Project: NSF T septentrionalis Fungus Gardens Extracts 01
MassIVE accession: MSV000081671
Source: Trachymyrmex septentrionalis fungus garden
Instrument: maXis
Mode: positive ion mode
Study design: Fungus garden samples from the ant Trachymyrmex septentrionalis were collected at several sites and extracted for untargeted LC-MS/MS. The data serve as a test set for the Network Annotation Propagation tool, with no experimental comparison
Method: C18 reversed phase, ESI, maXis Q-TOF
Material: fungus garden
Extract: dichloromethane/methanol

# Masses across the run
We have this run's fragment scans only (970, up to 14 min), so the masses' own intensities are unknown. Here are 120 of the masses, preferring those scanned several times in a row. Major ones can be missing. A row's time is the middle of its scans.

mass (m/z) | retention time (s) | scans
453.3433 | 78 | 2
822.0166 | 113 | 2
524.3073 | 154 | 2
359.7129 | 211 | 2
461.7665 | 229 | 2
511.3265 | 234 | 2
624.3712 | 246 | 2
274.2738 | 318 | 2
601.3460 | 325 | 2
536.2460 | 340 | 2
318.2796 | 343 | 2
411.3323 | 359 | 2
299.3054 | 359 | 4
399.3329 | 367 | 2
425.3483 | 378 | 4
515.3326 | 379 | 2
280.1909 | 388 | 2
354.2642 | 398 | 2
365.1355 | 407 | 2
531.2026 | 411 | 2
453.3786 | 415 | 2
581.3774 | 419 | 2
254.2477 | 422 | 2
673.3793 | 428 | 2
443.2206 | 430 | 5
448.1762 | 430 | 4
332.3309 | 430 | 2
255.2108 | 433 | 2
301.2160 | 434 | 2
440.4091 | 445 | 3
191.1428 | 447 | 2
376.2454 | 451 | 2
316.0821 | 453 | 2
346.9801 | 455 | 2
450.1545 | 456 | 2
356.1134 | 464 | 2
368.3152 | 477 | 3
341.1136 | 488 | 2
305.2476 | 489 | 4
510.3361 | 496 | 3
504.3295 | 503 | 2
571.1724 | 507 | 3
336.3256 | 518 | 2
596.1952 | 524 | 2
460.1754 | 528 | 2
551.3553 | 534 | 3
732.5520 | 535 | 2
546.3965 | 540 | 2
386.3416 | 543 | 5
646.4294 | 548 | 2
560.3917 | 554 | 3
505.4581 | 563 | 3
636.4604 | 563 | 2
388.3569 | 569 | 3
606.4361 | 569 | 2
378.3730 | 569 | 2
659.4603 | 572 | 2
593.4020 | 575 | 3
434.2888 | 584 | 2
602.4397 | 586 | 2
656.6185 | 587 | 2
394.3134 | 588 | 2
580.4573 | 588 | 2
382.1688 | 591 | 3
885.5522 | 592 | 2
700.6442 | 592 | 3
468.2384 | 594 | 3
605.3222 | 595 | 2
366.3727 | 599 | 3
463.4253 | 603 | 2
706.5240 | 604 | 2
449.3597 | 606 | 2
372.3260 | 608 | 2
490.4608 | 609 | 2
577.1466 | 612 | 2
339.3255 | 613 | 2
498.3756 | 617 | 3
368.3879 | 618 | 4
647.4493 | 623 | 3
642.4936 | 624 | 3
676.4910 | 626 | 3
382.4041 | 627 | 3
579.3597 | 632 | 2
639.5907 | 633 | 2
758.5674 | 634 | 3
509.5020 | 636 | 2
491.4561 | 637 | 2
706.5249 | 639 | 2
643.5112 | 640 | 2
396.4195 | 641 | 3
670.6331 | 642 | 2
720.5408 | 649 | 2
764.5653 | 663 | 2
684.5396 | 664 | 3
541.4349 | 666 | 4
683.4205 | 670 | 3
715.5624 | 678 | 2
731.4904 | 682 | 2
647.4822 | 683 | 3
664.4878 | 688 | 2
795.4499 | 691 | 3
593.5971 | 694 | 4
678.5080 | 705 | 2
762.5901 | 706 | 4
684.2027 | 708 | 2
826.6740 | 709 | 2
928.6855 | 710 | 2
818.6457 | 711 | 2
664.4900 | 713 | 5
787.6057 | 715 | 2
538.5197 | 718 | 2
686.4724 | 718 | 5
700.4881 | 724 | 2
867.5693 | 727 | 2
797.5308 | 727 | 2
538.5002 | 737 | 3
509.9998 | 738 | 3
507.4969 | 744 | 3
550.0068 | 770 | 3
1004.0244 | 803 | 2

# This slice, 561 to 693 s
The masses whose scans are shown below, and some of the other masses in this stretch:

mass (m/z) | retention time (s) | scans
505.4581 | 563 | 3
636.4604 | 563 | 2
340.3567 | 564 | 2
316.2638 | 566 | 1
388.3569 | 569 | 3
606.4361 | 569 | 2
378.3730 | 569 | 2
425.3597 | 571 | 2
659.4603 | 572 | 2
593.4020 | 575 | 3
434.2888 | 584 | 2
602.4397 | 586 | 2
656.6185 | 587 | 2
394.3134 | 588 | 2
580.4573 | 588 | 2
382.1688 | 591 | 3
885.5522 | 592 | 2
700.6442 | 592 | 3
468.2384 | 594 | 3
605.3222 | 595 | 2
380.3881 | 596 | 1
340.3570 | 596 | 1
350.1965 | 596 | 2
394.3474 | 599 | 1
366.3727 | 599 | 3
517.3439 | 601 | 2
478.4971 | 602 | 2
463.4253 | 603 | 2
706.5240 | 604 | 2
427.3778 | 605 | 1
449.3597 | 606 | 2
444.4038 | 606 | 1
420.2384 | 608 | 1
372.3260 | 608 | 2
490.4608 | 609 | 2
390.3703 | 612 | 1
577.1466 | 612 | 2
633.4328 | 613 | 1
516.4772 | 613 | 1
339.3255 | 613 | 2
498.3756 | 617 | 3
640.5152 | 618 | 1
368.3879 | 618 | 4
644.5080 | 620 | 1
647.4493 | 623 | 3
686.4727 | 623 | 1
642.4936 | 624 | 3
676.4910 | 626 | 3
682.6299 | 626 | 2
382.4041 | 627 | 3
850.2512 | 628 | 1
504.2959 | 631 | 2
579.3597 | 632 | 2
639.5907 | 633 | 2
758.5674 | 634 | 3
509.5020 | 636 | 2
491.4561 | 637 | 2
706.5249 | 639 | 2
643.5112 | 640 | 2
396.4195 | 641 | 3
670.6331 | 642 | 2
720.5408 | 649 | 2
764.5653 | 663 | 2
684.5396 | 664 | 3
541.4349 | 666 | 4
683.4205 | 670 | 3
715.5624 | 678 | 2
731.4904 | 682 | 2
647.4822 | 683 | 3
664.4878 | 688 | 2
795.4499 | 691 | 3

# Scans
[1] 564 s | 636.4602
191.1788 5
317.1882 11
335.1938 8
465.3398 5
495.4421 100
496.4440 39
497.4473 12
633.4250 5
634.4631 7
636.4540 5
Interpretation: PE 28:0, C33H66NO8P, [M+H]+; phosphatidylethanolamine by its class-specific fragments.
Peak assignments: 191.1788: C14H23+; 495.4421: C31H59O4+; 636.4540: precursor

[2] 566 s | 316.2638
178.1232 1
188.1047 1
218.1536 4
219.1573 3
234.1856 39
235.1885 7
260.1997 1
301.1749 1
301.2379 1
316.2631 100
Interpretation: Likely formula C21H33NO ([M+H]+, ion C21H34NO+).
Peak assignments: 218.1536: C14H20NO+; 234.1856: C15H24NO+; 316.2631: precursor
Possible structures for C21H33NO [M+H]+ (probability): 2,6-ditert-butyl-4-(cyclohexyliminomethyl)phenol, CC(C)(C)c1cc(C=NC2CCCCC2)cc(C(C)(C)C)c1O: 28%; 2,4-ditert-butyl-6-(cyclohexyliminomethyl)phenol, CC(C)(C)c1cc(C=NC2CCCCC2)c(O)c(C(C)(C)C)c1: 26%; not listed: 46%

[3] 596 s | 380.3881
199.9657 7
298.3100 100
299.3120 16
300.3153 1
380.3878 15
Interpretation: Likely formula C25H49NO ([M+H]+, ion C25H50NO+).
Peak assignments: 298.3100: C19H40NO+; 380.3878: precursor

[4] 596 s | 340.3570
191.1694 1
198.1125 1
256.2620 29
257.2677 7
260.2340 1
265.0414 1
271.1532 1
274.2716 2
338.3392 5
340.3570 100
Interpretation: The ion is C22H46NO+. This scan alone may not settle the call.
Peak assignments: 256.2620: C16H34NO+; 340.3570: precursor

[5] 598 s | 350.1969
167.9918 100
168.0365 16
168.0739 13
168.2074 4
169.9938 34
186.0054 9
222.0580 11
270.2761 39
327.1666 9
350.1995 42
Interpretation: Tentative composition C20H32NS2+. This scan alone may not settle the call.

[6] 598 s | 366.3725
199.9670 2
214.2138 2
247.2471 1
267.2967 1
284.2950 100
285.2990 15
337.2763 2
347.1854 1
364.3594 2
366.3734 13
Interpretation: Likely N-cyclohexyloctadecanamide, CCCCCCCCCCCCCCCCCC(=O)NC1CCCCC1 or a close isomer (C24H47NO, [M+H]+). This scan alone may not settle the call.
Peak assignments: 284.2950: C18H38NO+; 366.3734: precursor

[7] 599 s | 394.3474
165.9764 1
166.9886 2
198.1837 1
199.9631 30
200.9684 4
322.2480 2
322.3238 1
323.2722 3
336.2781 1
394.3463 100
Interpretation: Tentative composition C28H44N+. This scan alone may not settle the call.

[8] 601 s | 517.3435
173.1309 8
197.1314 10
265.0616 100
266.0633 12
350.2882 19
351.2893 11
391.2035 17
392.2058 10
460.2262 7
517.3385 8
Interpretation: Likely formula C31H49O4P ([M+H]+, ion C31H50O4P+). This scan alone may not settle the call.
Peak assignments: 197.1314: C15H17+; 265.0616: C13H14O4P+; 391.2035: C22H32O4P+; 517.3385: precursor
Possible structures for C31H49O4P [M+H]+ (probability): CC(C)OP(=O)(Oc1ccc(C(C)(C)C)cc1C(C)(C)C)Oc1ccc(C(C)(C)C)cc1C(C)(C)C (in silico): 11%; CCCOP(=O)(Oc1ccc(C(C)(C)C)cc1C(C)(C)C)Oc1ccc(C(C)(C)C)cc1C(C)(C)C (in silico): 5%; not listed: 84%

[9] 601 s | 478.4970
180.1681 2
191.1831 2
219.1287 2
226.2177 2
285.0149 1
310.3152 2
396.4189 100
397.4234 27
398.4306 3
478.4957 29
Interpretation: Tentative composition C32H64NO+. This scan alone may not settle the call.
Peak assignments: 396.4189: C26H54NO+; 478.4957: precursor

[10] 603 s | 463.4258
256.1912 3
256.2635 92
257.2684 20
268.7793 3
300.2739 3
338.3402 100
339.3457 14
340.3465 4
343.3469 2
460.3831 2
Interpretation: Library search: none. Tentative formulas, best first: C29H55N2O2+ 0.30.

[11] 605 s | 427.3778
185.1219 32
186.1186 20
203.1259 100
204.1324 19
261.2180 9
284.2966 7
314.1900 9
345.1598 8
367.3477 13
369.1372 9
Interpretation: Tentative composition C26H51O4+.

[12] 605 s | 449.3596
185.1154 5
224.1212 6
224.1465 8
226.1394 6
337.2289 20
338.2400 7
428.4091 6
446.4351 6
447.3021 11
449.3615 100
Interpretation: Tentative composition C26H50NaO4+. This ion alone may not settle the call.

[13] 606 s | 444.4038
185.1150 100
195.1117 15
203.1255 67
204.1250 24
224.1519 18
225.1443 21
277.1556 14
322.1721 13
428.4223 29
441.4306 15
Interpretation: Likely formula C26H50O4 ([M+NH4]+, ion C26H54NO4+).

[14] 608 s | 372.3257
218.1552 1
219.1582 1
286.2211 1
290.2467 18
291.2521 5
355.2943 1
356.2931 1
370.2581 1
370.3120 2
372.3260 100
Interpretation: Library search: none. Tentative formulas, best first: C25H42NO+ 0.47.

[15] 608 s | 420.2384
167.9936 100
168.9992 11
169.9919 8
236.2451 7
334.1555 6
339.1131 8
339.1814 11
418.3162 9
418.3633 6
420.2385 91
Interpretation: Tentative composition C24H38NOS2+.
Peak assignments: 167.9936: C7H6NS2+; 339.1814: C19H31OS2+; 420.2385: precursor
Possible structures for C24H37NOS2 [M+H]+ (probability): CCCCCCCCCCCCCCCCC(=O)Sc1nc2ccccc2s1 (in silico): 20%; not listed: 80%

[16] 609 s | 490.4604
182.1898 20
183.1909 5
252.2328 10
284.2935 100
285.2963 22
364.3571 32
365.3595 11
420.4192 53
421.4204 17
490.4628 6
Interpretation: Tentative composition C32H60NO2+. This scan alone may not settle the call.
Peak assignments: 182.1898: C12H24N+; 252.2328: C16H30NO+; 284.2935: C18H38NO+; 364.3571: C24H46NO+; 420.4192: C28H54NO+; 490.4628: precursor

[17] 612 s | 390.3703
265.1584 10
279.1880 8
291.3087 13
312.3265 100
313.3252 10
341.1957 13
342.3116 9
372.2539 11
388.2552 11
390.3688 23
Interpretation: Likely formula C24H49NO ([M+Na]+, ion C24H49NNaO+). This ion alone may not settle the call.
Peak assignments: 312.3265: C20H42NO+; 390.3688: precursor

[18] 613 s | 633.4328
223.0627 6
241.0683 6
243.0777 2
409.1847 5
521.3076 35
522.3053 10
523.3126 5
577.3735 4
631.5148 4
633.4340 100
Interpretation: Tentative composition C35H62NaO8+.
Peak assignments: 241.0683: C9H14NaO6+; 409.1847: C19H30NaO8+; 521.3076: C27H46NaO8+; 633.4340: precursor

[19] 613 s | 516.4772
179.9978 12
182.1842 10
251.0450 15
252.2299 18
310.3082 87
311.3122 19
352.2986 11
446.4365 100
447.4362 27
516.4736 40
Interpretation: Tentative composition C34H62NO2+. This scan alone may not settle the call.

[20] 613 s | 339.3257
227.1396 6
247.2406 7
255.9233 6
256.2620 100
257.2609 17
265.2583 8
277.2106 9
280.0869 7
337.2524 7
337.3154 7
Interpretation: Tentative composition C22H43O2+. Some main peaks are unassigned, so the spectrum may be mixed.

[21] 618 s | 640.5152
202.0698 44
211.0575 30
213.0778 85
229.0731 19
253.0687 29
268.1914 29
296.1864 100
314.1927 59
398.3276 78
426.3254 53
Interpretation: Likely formula C37H69NO7 ([M+H]+, ion C37H70NO7+).

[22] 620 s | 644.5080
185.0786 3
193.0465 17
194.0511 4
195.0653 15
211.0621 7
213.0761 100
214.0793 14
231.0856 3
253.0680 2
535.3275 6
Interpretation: Tentative composition C36H70NO8+. This scan alone may not settle the call.
Peak assignments: 195.0653: C10H11O4+; 213.0761: C10H13O5+

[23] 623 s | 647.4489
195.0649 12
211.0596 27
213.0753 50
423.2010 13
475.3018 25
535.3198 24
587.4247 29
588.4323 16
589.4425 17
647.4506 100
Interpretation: Likely formula C36H64O8 ([M+Na]+, ion C36H64NaO8+).
Peak assignments: 195.0649: C10H11O4+; 211.0596: C10H11O5+; 213.0753: C10H13O5+; 475.3018: C26H44NaO6+; 589.4425: C34H62NaO6+; 647.4506: precursor

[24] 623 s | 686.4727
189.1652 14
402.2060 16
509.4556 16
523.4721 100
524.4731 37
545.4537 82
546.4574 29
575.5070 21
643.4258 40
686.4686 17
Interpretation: Tentatively the lipid PE 30:0 (C35H70NO8P, [M+Na]+).
Peak assignments: 523.4721: C33H63O4+; 545.4537: C33H62NaO4+; 686.4686: precursor

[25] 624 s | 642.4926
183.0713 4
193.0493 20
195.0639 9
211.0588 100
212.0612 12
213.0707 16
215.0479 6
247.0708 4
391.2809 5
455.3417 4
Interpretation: Elutes with scan 23, and the two masses fit one molecule, C36H64O8, as [M+Na]+ there and [M+NH4]+ here. That would make the ion C36H68NO8+.

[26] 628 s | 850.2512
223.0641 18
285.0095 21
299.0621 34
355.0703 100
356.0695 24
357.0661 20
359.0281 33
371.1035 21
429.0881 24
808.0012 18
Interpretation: Reads as siloxane background ion.

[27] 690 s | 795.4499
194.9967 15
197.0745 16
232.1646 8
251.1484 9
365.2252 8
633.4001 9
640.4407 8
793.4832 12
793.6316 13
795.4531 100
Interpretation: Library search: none. No formula scored well. Losses from the precursor: C6H10O5 to 633.4001.

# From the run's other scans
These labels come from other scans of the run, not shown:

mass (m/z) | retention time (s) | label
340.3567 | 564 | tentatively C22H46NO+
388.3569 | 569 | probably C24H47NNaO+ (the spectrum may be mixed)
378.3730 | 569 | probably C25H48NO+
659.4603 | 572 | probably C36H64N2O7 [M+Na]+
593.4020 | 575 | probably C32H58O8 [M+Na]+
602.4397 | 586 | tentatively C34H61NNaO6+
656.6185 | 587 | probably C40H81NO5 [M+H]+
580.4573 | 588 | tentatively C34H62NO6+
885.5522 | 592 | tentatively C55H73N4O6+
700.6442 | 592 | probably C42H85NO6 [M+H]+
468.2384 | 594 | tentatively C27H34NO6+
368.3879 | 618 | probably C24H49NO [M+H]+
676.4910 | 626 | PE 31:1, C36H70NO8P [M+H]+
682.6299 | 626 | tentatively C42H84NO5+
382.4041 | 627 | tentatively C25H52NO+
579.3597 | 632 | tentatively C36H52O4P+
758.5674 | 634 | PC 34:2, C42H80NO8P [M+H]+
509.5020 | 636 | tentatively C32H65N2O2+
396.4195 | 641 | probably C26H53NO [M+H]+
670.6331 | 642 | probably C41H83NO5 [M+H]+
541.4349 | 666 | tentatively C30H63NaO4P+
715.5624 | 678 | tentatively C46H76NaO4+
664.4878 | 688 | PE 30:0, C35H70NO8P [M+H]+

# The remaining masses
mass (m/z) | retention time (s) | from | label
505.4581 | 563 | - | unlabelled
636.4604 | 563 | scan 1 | PE 28:0, C33H66NO8P [M+H]+
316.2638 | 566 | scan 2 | probably C21H33NO [M+H]+
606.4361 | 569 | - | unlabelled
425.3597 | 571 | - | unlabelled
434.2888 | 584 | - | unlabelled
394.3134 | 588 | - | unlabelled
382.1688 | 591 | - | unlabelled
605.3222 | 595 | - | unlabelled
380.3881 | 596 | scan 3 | probably C25H49NO [M+H]+
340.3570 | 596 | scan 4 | probably C22H46NO+
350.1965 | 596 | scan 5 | tentatively C20H32NS2+
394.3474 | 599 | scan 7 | tentatively C28H44N+
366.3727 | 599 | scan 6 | likely N-cyclohexyloctadecanamide or an isomer, C24H47NO [M+H]+, usually a lab contaminant
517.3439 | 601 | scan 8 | probably C31H49O4P [M+H]+
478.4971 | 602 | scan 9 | tentatively C32H64NO+
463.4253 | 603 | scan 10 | unlabelled
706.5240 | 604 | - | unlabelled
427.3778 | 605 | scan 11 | tentatively C26H51O4+
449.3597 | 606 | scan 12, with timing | probably [M+Na]+ of the molecule that gives 444.4038 (C26H50O4)
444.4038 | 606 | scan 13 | probably C26H50O4 [M+NH4]+
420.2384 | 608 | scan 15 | tentatively C24H38NOS2+
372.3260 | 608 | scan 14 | unlabelled
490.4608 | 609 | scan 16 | tentatively C32H60NO2+
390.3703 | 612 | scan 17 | probably C24H49NO [M+Na]+
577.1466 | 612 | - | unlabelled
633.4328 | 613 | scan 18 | tentatively C35H62NaO8+
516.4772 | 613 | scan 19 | tentatively C34H62NO2+
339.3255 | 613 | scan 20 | tentatively C22H43O2+ (the spectrum may be mixed)
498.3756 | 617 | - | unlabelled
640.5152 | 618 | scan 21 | probably C37H69NO7 [M+H]+
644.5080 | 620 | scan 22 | tentatively C36H70NO8+
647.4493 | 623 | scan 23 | probably C36H64O8 [M+Na]+
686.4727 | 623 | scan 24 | tentatively PE 30:0, C35H70NO8P [M+Na]+
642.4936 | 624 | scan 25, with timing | probably [M+NH4]+ of the molecule that gives 647.4493 (C36H64O8)
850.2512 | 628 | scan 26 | probably a siloxane background ion
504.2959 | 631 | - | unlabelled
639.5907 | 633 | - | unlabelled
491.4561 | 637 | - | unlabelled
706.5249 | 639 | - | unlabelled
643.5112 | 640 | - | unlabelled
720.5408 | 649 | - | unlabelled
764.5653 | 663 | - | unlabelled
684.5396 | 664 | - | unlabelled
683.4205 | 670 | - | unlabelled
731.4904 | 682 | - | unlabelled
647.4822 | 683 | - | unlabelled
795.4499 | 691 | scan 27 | unlabelled

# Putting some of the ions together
- At 606 s, 2 masses probably come from one molecule, C26H50O4: 444.4038 [M+NH4]+ and 449.3597 [M+Na]+.
- At 623 s, 2 masses probably come from one molecule, C36H64O8: 647.4493 [M+Na]+ and 642.4936 [M+NH4]+.